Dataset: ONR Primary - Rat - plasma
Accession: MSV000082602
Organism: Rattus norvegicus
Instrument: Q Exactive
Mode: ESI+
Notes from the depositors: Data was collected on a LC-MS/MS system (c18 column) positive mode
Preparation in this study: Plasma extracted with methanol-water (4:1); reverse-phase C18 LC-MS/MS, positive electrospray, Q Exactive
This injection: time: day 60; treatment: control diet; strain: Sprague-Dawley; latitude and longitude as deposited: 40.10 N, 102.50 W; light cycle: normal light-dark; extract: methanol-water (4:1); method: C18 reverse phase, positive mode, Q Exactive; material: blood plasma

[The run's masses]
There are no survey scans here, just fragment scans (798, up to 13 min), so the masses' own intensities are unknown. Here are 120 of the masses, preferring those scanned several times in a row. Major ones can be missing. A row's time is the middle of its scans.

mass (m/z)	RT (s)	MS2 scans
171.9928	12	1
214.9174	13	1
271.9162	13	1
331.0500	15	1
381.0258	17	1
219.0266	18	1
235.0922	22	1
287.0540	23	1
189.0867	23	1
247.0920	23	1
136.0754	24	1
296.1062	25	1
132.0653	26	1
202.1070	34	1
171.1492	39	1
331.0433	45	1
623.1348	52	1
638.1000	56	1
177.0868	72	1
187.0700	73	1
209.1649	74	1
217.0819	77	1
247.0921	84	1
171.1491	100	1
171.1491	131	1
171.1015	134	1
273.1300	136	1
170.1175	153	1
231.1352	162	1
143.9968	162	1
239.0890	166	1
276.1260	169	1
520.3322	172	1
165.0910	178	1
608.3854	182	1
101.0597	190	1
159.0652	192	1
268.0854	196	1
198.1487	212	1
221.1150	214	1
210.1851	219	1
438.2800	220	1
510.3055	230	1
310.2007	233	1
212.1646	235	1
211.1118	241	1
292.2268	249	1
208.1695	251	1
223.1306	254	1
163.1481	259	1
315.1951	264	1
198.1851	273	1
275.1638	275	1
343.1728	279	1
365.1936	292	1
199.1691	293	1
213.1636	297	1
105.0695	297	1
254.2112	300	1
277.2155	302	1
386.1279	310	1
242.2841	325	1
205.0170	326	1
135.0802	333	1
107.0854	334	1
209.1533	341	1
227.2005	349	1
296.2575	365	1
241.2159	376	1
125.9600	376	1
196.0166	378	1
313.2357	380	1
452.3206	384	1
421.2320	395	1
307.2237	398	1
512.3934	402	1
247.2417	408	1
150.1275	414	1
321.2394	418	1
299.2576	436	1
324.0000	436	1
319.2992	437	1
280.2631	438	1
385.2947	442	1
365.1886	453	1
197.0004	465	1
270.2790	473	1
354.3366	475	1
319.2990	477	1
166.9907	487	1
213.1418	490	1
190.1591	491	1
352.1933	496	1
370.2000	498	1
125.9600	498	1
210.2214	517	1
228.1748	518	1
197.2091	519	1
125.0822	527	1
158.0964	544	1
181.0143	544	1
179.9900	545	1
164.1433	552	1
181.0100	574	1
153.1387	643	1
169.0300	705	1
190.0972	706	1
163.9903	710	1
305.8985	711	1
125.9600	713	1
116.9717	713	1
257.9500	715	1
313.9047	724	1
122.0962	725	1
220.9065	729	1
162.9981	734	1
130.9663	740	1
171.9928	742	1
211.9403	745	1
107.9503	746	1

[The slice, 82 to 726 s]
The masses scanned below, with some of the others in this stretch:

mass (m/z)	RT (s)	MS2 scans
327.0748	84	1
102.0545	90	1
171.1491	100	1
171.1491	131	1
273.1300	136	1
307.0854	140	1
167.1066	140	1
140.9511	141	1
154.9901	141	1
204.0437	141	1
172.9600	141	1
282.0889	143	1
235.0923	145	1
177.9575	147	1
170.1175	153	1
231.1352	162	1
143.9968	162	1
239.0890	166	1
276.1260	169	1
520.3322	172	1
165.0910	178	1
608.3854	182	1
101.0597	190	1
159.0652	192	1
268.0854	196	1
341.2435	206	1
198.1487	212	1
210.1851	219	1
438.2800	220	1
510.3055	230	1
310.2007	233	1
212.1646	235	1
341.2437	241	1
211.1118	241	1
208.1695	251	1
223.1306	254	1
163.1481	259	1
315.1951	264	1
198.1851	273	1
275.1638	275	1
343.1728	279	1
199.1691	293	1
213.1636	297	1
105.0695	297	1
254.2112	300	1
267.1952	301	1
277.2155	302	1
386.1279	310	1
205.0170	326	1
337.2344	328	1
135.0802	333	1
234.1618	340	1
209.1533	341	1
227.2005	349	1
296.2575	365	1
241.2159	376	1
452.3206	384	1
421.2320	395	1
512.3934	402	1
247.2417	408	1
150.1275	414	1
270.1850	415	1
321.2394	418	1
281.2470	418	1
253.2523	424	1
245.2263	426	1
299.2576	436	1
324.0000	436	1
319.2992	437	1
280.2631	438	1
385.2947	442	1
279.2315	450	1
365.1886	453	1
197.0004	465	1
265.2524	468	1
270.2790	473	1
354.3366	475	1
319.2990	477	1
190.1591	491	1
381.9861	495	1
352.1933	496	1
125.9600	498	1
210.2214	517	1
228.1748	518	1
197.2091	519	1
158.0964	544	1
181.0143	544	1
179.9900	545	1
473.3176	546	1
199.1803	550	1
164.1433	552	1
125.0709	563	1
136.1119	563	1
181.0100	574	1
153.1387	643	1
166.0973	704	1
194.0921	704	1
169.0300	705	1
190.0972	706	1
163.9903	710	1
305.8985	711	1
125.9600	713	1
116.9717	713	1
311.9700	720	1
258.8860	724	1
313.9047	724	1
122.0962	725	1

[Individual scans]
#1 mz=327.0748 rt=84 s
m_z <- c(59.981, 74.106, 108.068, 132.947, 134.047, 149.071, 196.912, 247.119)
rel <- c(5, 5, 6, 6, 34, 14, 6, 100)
Precursor loses SO3 to 247.119. Ranked ion formulas (unconfirmed): C12H15N4O5S+, score 0.11.

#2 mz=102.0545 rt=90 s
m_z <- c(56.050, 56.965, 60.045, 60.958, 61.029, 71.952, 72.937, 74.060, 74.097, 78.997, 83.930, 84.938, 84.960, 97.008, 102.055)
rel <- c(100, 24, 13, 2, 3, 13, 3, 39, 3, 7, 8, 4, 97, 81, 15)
Likely formula C4H7NO2 ([M+H]+, ion C4H8NO2+).

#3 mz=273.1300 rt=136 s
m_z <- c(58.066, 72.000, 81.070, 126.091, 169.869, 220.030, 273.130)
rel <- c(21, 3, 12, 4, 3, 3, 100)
Small ions: 126.091 C7H12NO+, 81.070 C6H9+, 58.066 C3H8N+.

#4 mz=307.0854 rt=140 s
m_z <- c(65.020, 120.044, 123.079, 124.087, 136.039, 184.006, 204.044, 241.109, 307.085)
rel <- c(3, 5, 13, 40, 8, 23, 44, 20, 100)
[M+H]+ of C13H14N4O3S, probably Cc1cc(C)nc(NS(=O)(=O)c2ccc(NC=O)cc2)n1. (p = 0.72). Likely class: Benzene and substituted derivatives.
Fragment ions:
120.044 C7H6NO+ (*c1ccc(NC=O)cc1)
123.079 C6H9N3+•
124.087 C6H10N3+ (*Nc1nc(C)cc(C)n1)
136.039 C7H6NO2+ loss of C6H9N3OS
184.006 C7H6NO3S+ (*S(=O)(=O)c1ccc(NC=O)cc1)
204.044 C6H10N3O3S+ loss of C7H5N
241.109 C13H13N4O+ loss of H2O2S
307.085 C13H15N4O3S+ (precursor)
Chance of each structure for C13H14N4O3S [M+H]+:
Cc1cc(C)nc(NS(=O)(=O)c2ccc(NC=O)cc2)n1, p=72%
not listed, p=28%

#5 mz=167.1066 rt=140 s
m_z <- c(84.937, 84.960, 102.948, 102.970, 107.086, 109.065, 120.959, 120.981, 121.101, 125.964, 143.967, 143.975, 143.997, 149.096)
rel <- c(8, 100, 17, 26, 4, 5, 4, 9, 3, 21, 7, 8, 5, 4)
Best ion formula, uncertain: C10H15O2+. The call may need more than this one scan. Some main peaks are unassigned, so the spectrum may be mixed.

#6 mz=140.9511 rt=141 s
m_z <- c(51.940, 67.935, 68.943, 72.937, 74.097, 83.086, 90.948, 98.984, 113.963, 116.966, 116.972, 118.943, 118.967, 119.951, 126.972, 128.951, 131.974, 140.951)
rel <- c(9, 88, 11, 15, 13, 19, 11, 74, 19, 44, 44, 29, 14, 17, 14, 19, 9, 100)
Likely inorganic or metal-containing ion. (p = 0.80)

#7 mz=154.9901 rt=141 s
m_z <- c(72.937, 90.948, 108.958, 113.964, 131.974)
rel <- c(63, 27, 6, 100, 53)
Likely inorganic or metal-containing ion. (p = 0.80)

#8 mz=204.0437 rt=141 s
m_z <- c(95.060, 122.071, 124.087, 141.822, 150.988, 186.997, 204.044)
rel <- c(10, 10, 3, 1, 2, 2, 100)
Likely formula C6H9N3O3S ([M+H]+, ion C6H10N3O3S+). (p = 0.80).
Fragment ions:
95.060 C5H7N2+ loss of CH3NO3S
122.071 C6H8N3+ loss of H2O3S
124.087 C6H10N3+ loss of SO3
204.044 C6H10N3O3S+ (precursor)
Chance of each structure for C6H9N3O3S [M+H]+:
(4-amino-2-methylpyrimidin-5-yl)methanesulfonic acid, Cc1ncc(CS(=O)(=O)O)c(N)n1, p=7%
2,3,5-triaminobenzenesulfonic acid, Nc1cc(N)c(N)c(S(=O)(=O)O)c1, p=6%
2,4,5-triaminobenzenesulfonic acid, Nc1cc(N)c(S(=O)(=O)O)cc1N, p=3%
O=S(=O)(O)C1Cc2[nH]cnc2CN1 (in silico), p=3%
O=S(=O)(O)CCNc1ncccn1 (in silico), p=3%
not listed, p=78%

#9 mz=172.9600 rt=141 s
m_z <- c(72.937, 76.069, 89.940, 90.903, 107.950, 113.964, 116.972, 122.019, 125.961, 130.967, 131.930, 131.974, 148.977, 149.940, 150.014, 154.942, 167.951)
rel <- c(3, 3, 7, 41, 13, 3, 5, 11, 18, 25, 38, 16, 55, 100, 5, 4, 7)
Likely inorganic or metal-containing ion. (p = 0.80)

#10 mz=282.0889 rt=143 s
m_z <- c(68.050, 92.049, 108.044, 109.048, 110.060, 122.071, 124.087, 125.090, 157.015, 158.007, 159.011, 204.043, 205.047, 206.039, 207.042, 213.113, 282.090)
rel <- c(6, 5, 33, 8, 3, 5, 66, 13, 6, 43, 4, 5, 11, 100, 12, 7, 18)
Small ions: 124.087 C6H10N3+, 108.044 C6H6NO+, 92.049 C6H6N+, 68.050 C4H6N+.

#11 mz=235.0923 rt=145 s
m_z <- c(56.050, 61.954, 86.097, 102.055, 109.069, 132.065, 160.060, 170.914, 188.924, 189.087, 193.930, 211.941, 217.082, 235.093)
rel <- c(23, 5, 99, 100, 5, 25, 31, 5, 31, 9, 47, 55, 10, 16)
[M+H]+ of C8H14N2O6, probably Ethylenediaminetriacetic acid, O=C(O)CNCCN(CC(=O)O)CC(=O)O. (p = 0.71). Likely class: Carboxylic acids and derivatives.
Fragment ions:
56.050 C3H6N+ loss of C5H9NO6
86.097 C5H12N+ loss of C3H3NO6
102.055 C4H8NO2+ (*CCNCC(=O)O)
132.065 C5H10NO3+ loss of C3H5NO3
160.060 C6H10NO4+ (*CCN(CC(=O)O)CC(=O)O)
189.087 C7H13N2O4+ loss of CH2O2
217.082 C8H13N2O5+ loss of H2O
235.093 C8H15N2O6+ (precursor)
Chance of each structure for C8H14N2O6 [M+H]+:
Ethylenediaminetriacetic acid, O=C(O)CNCCN(CC(=O)O)CC(=O)O, p=71%
not listed, p=29%

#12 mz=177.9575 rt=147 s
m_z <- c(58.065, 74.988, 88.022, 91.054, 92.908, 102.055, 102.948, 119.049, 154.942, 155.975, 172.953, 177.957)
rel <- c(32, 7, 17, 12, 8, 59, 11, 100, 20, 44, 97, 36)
Not annotated.

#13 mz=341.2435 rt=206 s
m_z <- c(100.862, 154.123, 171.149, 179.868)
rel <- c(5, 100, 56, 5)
Best ion formula, uncertain: C18H33N2O4+. (p = 0.79).
Fragment ions:
154.123 C9H16NO+ loss of C9H17NO3
171.149 C9H19N2O+ loss of C9H14O3

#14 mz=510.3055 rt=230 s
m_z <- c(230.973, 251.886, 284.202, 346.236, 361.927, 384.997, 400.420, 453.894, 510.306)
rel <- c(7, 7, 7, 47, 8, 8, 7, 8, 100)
Best ion formula, uncertain: C27H44NO8+.

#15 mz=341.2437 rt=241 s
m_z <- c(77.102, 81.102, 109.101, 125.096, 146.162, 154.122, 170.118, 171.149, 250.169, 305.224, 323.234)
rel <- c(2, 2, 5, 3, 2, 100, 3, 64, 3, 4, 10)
Likely formula C18H32N2O4 ([M+H]+, ion C18H33N2O4+). (p = 0.87).
Fragment ions:
109.101 C8H13+
154.122 C9H16NO+ loss of C9H17NO3
171.149 C9H19N2O+ loss of C9H14O3
323.234 C18H31N2O3+ loss of H2O

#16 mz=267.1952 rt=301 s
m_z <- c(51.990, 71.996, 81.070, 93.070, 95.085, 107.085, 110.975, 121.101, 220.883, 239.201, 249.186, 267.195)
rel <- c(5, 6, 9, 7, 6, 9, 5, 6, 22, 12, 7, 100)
Composition C16H27O3+; not identified further. (p = 0.95).
Fragment ions:
81.070 C6H9+ loss of C10H18O3
93.070 C7H9+ loss of C9H18O3
95.085 C7H11+ loss of C9H16O3
107.085 C8H11+ loss of C8H16O3
121.101 C9H13+ loss of C7H14O3
239.201 C15H27O2+ loss of CO
249.186 C16H25O2+ loss of H2O
267.195 C16H27O3+ (precursor)

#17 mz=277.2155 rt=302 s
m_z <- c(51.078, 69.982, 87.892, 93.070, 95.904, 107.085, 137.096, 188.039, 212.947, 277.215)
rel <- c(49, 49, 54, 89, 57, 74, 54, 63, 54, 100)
Likely formula C18H28O2 ([M+H]+, ion C18H29O2+).

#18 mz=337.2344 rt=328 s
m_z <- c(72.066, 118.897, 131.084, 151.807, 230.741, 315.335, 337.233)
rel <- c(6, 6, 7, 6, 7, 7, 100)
Likely formula C18H34O4 ([M+Na]+, ion C18H34NaO4+).

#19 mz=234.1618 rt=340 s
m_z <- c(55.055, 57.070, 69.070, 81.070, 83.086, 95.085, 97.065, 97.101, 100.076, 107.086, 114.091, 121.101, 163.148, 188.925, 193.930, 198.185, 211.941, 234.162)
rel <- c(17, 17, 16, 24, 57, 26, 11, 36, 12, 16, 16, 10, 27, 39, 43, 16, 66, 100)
Precursor loses HCl to 198.185. Small ions: 163.148 C12H19+, 121.101 C9H13+, 114.091 C6H12NO+, 107.086 C8H11+, 100.076 C5H10NO+, 97.101 C7H13+, 97.065 C6H9O+, 95.085 C7H11+, 83.086 C6H11+, 81.070 C6H9+, 69.070 C5H9+, 57.070 C4H9+, 55.055 C4H7+.

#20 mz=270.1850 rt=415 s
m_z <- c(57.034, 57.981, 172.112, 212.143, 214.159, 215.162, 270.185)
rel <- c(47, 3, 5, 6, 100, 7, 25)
Likely formula C18H23NO ([M+H]+, ion C18H24NO+). (p = 0.96).
Fragment ions:
57.034 C3H5O+
172.112 C12H14N+ loss of C6H10O
212.143 C15H18N+ loss of C3H6O
214.159 C15H20N+ loss of C3H4O
270.185 C18H24NO+ (precursor)

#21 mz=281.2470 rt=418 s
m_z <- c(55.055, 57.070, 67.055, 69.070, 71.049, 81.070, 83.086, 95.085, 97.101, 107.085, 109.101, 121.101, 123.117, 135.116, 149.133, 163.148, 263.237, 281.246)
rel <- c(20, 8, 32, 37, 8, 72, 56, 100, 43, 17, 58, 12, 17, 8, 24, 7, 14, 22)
Composition C18H33O2+; not identified further. (p = 1.00).
Fragment ions:
55.055 C4H7+
57.070 C4H9+
67.055 C5H7+
69.070 C5H9+
71.049 C4H7O+
81.070 C6H9+
83.086 C6H11+ loss of C12H22O2
95.085 C7H11+ loss of C11H22O2
97.101 C7H13+ loss of C11H20O2
107.085 C8H11+ loss of C10H22O2
109.101 C8H13+ loss of C10H20O2
121.101 C9H13+ loss of C9H20O2
123.117 C9H15+ loss of C9H18O2
135.116 C10H15+ loss of C8H18O2
149.133 C11H17+ loss of C7H16O2
163.148 C12H19+ loss of C6H14O2
263.237 C18H31O+ loss of H2O
281.246 C18H33O2+ (precursor)

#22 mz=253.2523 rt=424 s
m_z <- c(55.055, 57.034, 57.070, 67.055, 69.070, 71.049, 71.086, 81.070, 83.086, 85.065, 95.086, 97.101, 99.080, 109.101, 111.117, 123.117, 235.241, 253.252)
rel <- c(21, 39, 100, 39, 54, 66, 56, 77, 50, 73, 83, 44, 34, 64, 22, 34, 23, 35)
Composition C17H33O+; not identified further. (p = 1.00).
Fragment ions:
55.055 C4H7+ loss of C13H26O
57.034 C3H5O+ loss of C14H28
57.070 C4H9+ loss of C13H24O
67.055 C5H7+ loss of C12H26O
69.070 C5H9+ loss of C12H24O
71.049 C4H7O+ loss of C13H26
71.086 C5H11+ loss of C12H22O
81.070 C6H9+ loss of C11H24O
83.086 C6H11+ loss of C11H22O
85.065 C5H9O+ loss of C12H24
95.086 C7H11+ loss of C10H22O
97.101 C7H13+ loss of C10H20O
99.080 C6H11O+ loss of C11H22
109.101 C8H13+ loss of C9H20O
111.117 C8H15+ loss of C9H18O
123.117 C9H15+ loss of C8H18O
235.241 C17H31+ loss of H2O
253.252 C17H33O+ (precursor)

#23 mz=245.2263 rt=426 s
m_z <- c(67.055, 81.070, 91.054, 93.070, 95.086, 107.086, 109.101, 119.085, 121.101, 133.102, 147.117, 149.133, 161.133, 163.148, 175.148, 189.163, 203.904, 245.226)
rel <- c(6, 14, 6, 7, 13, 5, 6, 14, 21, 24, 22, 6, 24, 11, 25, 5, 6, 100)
Composition C18H29+; not identified further. (p = 1.00).
Fragment ions:
67.055 C5H7+ loss of C13H22
81.070 C6H9+ loss of C12H20
91.054 C7H7+ loss of C11H22
93.070 C7H9+ loss of C11H20
95.086 C7H11+ loss of C11H18
107.086 C8H11+ loss of C10H18
109.101 C8H13+ loss of C10H16
119.085 C9H11+ loss of C9H18
121.101 C9H13+ loss of C9H16
133.102 C10H13+ loss of C8H16
147.117 C11H15+ loss of C7H14
149.133 C11H17+ loss of C7H12
161.133 C12H17+ loss of C6H12
163.148 C12H19+ loss of C6H10
175.148 C13H19+ loss of C5H10
189.163 C14H21+ loss of C4H8
245.226 C18H29+ (precursor)

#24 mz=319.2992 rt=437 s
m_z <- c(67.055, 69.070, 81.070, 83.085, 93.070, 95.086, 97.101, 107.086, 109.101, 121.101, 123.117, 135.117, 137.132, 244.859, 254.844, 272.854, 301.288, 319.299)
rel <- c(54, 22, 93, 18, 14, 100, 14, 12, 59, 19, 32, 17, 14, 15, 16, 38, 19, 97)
Composition C22H39O+; not identified further. (p = 1.00). Likely class: Fatty Acyls.
Fragment ions:
67.055 C5H7+
69.070 C5H9+
81.070 C6H9+
83.085 C6H11+
93.070 C7H9+
95.086 C7H11+
97.101 C7H13+
107.086 C8H11+
109.101 C8H13+
121.101 C9H13+ loss of C13H26O
123.117 C9H15+ loss of C13H24O
135.117 C10H15+ loss of C12H24O
137.132 C10H17+ loss of C12H22O
301.288 C22H37+ loss of H2O
319.299 C22H39O+ (precursor)

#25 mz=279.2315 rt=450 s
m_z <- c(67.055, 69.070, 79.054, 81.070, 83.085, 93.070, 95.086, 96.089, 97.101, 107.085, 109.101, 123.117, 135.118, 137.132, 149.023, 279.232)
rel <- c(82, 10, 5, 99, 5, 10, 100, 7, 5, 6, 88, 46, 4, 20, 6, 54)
Composition C18H31O2+; not identified further. (p = 1.00). Likely class: Fatty Acyls.
Fragment ions:
67.055 C5H7+
69.070 C5H9+
79.054 C6H7+
81.070 C6H9+ loss of C12H22O2
83.085 C6H11+ loss of C12H20O2
93.070 C7H9+ loss of C11H22O2
95.086 C7H11+ loss of C11H20O2
97.101 C7H13+ loss of C11H18O2
107.085 C8H11+ loss of C10H20O2
109.101 C8H13+ loss of C10H18O2
123.117 C9H15+ loss of C9H16O2
137.132 C10H17+ loss of C8H14O2
279.232 C18H31O2+ (precursor)

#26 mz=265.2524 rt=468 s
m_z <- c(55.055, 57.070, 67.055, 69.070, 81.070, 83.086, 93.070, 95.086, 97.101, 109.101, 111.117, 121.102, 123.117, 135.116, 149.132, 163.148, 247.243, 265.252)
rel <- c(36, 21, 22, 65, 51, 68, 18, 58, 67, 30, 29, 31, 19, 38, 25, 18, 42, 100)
[M+H-H2O]+ of FA 18:1, C18H34O2; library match, given at the level the spectrum supports.
Fragment ions:
55.055 C4H7+
57.070 C4H9+
67.055 C5H7+ loss of C13H26O
69.070 C5H9+ loss of C13H24O
81.070 C6H9+ loss of C12H24O
83.086 C6H11+ loss of C12H22O
93.070 C7H9+ loss of C11H24O
95.086 C7H11+ loss of C11H22O
97.101 C7H13+ loss of C11H20O
109.101 C8H13+ loss of C10H20O
111.117 C8H15+ loss of C10H18O
121.102 C9H13+ loss of C9H20O
123.117 C9H15+ loss of C9H18O
135.116 C10H15+ loss of C8H18O
149.132 C11H17+ loss of C7H16O
163.148 C12H19+ loss of C6H14O
265.252 C18H33O+ (precursor)

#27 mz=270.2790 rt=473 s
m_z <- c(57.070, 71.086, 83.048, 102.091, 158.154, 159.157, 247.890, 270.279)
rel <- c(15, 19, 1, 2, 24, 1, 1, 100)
Likely formula C17H35NO ([M+H]+, ion C17H36NO+). (p = 0.97).
Fragment ions:
57.070 C4H9+
71.086 C5H11+ loss of C12H25NO
102.091 C5H12NO+ loss of C12H24
158.154 C9H20NO+ loss of C8H16
270.279 C17H36NO+ (precursor)
Chance of each structure for C17H35NO [M+H]+:
N,N-bis(2-ethylhexyl)formamide, CCCCC(CC)CN(C=O)CC(CC)CCCC, p=28%
N,N-dioctylformamide, CCCCCCCCN(C=O)CCCCCCCC, p=6%
N-octylnonanamide, CCCCCCCCNC(=O)CCCCCCCC, p=4%
not listed, p=62%

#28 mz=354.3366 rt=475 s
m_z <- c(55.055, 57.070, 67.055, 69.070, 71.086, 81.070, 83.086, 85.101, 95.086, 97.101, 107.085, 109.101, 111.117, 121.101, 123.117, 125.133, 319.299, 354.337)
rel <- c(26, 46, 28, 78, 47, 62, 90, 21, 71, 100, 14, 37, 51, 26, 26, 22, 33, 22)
Level 3: related to FA 22:1 amide, with +O (+15.9949 Da). (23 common, 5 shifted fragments) Formula C22H43NO2, [M+H]+. Likely change: an extra oxygen (hydroxylated or oxidized form). The link is tentative.
Fragment ions:
55.055 C4H7+
57.070 C4H9+
67.055 C5H7+
69.070 C5H9+
71.086 C5H11+
81.070 C6H9+
83.086 C6H11+
85.101 C6H13+
95.086 C7H11+
97.101 C7H13+
107.085 C8H11+
109.101 C8H13+
111.117 C8H15+
121.101 C9H13+
123.117 C9H15+
125.133 C9H17+
319.299 C22H39O+ loss of H2O + NH3
354.337 C22H44NO2+ (precursor)

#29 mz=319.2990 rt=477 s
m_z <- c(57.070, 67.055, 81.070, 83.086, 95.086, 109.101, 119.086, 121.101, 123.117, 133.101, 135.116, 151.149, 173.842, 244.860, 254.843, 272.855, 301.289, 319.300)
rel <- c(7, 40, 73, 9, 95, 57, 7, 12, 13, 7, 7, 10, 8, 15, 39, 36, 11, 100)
Composition C22H39O+; not identified further. (p = 0.99).
Fragment ions:
57.070 C4H9+
67.055 C5H7+
81.070 C6H9+
83.086 C6H11+
95.086 C7H11+
109.101 C8H13+
119.086 C9H11+
121.101 C9H13+ loss of C13H26O
123.117 C9H15+ loss of C13H24O
133.101 C10H13+ loss of C12H26O
151.149 C11H19+ loss of C11H20O
301.289 C22H37+ loss of H2O
319.300 C22H39O+ (precursor)

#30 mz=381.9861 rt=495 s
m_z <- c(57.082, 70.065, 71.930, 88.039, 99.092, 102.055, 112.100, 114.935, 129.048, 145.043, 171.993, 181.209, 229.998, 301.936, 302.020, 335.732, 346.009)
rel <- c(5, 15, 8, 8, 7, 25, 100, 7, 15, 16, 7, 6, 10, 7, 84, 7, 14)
Precursor loses HCl to 346.009, HPO3 to 302.020. Small ions: 102.055 C4H8NO2+, 99.092 C5H11N2+, 88.039 C3H6NO2+, 70.065 C4H8N+.

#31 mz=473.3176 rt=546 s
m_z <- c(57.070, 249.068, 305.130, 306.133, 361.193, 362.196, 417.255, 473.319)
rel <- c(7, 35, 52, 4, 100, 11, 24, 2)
Likely formula C29H45O3P ([M+H]+, ion C29H46O3P+). (p = 0.94). Likely class: Benzene and substituted derivatives.
Fragment ions:
57.070 C4H9+
249.068 C13H14O3P+
305.130 C17H22O3P+ loss of C12H24
361.193 C21H30O3P+ loss of C8H16
417.255 C25H38O3P+ loss of C4H8
473.319 C29H46O3P+ (precursor)
Chance of each structure for C29H45O3P [M+H]+:
CC(C)(C)c1ccc(OP(C)(=O)Oc2ccc(C(C)(C)C)cc2C(C)(C)C)c(C(C)(C)C)c1, p=25%
bis(2,4-ditert-butylphenyl) methyl phosphite, COP(Oc1ccc(C(C)(C)C)cc1C(C)(C)C)Oc1ccc(C(C)(C)C)cc1C(C)(C)C, p=14%
Cc1cc(C(C)(C)C)c(OP(O)Oc2ccc(C(C)(C)C)cc2C(C)(C)C)c(C(C)(C)C)c1, p=11%
not listed, p=50%

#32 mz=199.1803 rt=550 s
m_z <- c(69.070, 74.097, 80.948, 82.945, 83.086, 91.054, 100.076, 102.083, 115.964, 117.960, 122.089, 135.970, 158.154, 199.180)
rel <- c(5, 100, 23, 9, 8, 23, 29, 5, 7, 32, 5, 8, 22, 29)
Likely formula C11H22N2O ([M+H]+, ion C11H23N2O+). (p = 0.94). Likely class: Organic carbonic acids and derivatives.
Fragment ions:
69.070 C5H9+ loss of C6H14N2O
74.097 C4H12N+ loss of C7H11NO
83.086 C6H11+ loss of C5H12N2O
91.054 C7H7+
100.076 C5H10NO+ loss of C6H13N
158.154 C9H20NO+ loss of C2H3N
199.180 C11H23N2O+ (precursor)
Chance of each structure for C11H22N2O [M+H]+:
3-cyclohexyl-1,1-diethylurea, CCN(CC)C(=O)NC1CCCCC1, p=38%
not listed, p=62%

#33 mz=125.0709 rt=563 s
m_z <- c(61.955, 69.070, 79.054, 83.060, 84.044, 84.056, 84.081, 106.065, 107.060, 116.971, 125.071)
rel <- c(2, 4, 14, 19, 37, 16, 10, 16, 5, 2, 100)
Composition C6H9N2O+; not identified further. (p = 1.00).
Fragment ions:
69.070 C5H9+ loss of CN2O
83.060 C4H7N2+ loss of C2H2O
84.044 C4H6NO+ loss of C2H3N
107.060 C6H7N2+ loss of H2O
125.071 C6H9N2O+ (precursor)

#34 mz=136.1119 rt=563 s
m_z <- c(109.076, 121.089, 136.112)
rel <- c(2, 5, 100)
Composition C9H14N+; not identified further. (p = 1.00).
Fragment ions:
121.089 C8H11N+•
136.112 C9H14N+ (precursor)

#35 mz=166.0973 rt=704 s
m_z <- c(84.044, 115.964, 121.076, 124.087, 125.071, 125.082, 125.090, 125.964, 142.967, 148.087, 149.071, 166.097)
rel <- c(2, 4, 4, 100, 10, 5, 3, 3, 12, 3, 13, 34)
Likely formula C8H11N3O ([M+H]+, ion C8H12N3O+). (p = 0.87).
Fragment ions:
124.087 C6H10N3+ loss of C2H2O
125.071 C6H9N2O+ loss of C2H3N
149.071 C8H9N2O+ loss of NH3
166.097 C8H12N3O+ (precursor)
Chance of each structure for C8H11N3O [M+H]+:
N-(2,5-dimethylpyrimidin-4-yl)acetamide, CC(=O)Nc1nc(C)ncc1C (in silico), p=8%
N-(4,6-dimethylpyrimidin-2-yl)acetamide, CC(=O)Nc1nc(C)cc(C)n1, p=4%
not listed, p=88%

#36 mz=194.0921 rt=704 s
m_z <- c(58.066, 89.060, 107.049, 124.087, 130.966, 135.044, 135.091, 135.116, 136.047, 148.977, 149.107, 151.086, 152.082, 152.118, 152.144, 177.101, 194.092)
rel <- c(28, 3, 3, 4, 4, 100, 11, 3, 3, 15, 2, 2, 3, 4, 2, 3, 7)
Likely formula C9H11N3O2 ([M+H]+, ion C9H12N3O2+). (p = 0.72).
Fragment ions:
58.066 C3H8N+ loss of C6H4N2O2
135.044 C8H7O2+ loss of CH5N3
135.091 C8H11N2+ loss of CHNO2
194.092 C9H12N3O2+ (precursor)

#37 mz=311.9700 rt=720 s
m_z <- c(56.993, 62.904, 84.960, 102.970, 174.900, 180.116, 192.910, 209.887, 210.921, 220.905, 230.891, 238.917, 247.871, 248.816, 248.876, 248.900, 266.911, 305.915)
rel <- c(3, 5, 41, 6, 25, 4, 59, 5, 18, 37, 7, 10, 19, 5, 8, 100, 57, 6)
Likely inorganic or metal-containing ion. (p = 0.80)

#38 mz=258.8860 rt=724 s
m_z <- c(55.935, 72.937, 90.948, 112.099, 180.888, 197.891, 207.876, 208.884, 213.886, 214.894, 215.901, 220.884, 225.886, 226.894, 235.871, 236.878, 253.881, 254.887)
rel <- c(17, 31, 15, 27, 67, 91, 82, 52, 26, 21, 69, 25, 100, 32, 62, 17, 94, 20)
Likely inorganic or metal-containing ion. (p = 0.80)

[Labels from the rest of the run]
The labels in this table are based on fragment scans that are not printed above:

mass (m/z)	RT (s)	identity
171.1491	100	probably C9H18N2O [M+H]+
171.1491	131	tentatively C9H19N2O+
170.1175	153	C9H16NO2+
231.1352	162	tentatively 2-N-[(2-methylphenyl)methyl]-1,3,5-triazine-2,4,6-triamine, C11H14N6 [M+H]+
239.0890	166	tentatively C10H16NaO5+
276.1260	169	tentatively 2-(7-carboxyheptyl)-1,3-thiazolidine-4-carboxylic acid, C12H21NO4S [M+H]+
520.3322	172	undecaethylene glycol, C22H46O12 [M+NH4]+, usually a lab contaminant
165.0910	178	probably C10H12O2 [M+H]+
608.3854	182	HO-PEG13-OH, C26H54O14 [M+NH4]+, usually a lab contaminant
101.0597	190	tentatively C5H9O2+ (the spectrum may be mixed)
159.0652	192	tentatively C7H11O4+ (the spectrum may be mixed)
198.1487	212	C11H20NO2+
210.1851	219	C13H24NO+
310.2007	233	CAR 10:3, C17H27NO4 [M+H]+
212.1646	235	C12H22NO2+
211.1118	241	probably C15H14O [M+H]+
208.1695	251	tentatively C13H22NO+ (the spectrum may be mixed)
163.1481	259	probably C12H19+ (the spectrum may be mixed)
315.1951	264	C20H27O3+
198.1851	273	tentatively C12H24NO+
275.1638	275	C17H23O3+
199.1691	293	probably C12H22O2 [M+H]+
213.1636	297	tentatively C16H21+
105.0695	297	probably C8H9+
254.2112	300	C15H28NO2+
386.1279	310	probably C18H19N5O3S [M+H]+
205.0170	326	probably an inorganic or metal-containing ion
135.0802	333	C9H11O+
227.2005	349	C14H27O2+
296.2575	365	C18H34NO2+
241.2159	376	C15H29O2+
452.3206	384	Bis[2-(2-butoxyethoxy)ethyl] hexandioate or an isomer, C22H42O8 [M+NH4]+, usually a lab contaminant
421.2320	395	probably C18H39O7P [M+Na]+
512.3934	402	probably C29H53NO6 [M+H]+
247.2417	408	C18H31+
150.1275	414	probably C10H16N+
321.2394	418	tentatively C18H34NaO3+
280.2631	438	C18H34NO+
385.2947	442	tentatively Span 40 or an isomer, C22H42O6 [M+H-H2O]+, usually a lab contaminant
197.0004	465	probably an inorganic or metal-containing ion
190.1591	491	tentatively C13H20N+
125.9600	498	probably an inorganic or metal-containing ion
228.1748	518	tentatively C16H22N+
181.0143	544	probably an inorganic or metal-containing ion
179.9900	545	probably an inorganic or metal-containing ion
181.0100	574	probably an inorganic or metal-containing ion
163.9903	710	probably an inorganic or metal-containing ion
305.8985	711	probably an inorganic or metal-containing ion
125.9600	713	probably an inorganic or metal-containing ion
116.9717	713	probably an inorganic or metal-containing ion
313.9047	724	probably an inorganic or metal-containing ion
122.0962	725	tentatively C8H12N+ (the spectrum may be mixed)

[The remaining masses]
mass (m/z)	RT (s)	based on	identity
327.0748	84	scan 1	unknown
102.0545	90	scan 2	probably C4H7NO2 [M+H]+
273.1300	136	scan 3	unknown
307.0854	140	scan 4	likely Cc1cc(C)nc(NS(=O)(=O)c2ccc(NC=O)cc2)n1, C13H14N4O3S [M+H]+
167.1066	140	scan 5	tentatively C10H15O2+ (the spectrum may be mixed)
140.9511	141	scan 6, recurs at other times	probably an inorganic or metal-containing ion (perhaps background, or a peak's tail)
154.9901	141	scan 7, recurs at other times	probably an inorganic or metal-containing ion (perhaps background, or a peak's tail)
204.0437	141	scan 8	probably C6H9N3O3S [M+H]+
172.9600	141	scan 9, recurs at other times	probably an inorganic or metal-containing ion (perhaps background, or a peak's tail)
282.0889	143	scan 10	unknown
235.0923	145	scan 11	likely Ethylenediaminetriacetic acid, C8H14N2O6 [M+H]+
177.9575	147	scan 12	unknown
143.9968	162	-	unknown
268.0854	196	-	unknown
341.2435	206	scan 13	tentatively C18H33N2O4+
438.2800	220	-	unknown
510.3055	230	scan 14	tentatively C27H44NO8+
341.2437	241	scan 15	probably C18H32N2O4 [M+H]+
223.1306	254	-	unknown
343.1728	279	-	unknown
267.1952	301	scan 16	C16H27O3+
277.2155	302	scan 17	probably C18H28O2 [M+H]+
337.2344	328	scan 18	probably C18H34O4 [M+Na]+
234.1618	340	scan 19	unknown
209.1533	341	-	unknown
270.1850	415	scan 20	probably C18H23NO [M+H]+
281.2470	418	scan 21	C18H33O2+
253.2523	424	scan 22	C17H33O+
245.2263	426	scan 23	C18H29+
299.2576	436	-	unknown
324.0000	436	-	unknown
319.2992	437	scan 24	C22H39O+
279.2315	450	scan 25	C18H31O2+
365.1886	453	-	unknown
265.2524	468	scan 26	putatively FA 18:1, C18H34O2 [M+H-H2O]+
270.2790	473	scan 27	probably C17H35NO [M+H]+
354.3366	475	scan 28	probably C22H43NO2 [M+H]+
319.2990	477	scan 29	C22H39O+
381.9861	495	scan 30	unknown
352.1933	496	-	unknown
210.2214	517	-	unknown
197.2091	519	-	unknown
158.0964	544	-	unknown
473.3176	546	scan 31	probably C29H45O3P [M+H]+
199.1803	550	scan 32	probably C11H22N2O [M+H]+
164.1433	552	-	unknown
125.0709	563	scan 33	C6H9N2O+
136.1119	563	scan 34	C9H14N+
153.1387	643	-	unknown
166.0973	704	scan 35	probably C8H11N3O [M+H]+
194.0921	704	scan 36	probably C9H11N3O2 [M+H]+
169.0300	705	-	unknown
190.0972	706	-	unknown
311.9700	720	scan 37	probably an inorganic or metal-containing ion
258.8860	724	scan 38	probably an inorganic or metal-containing ion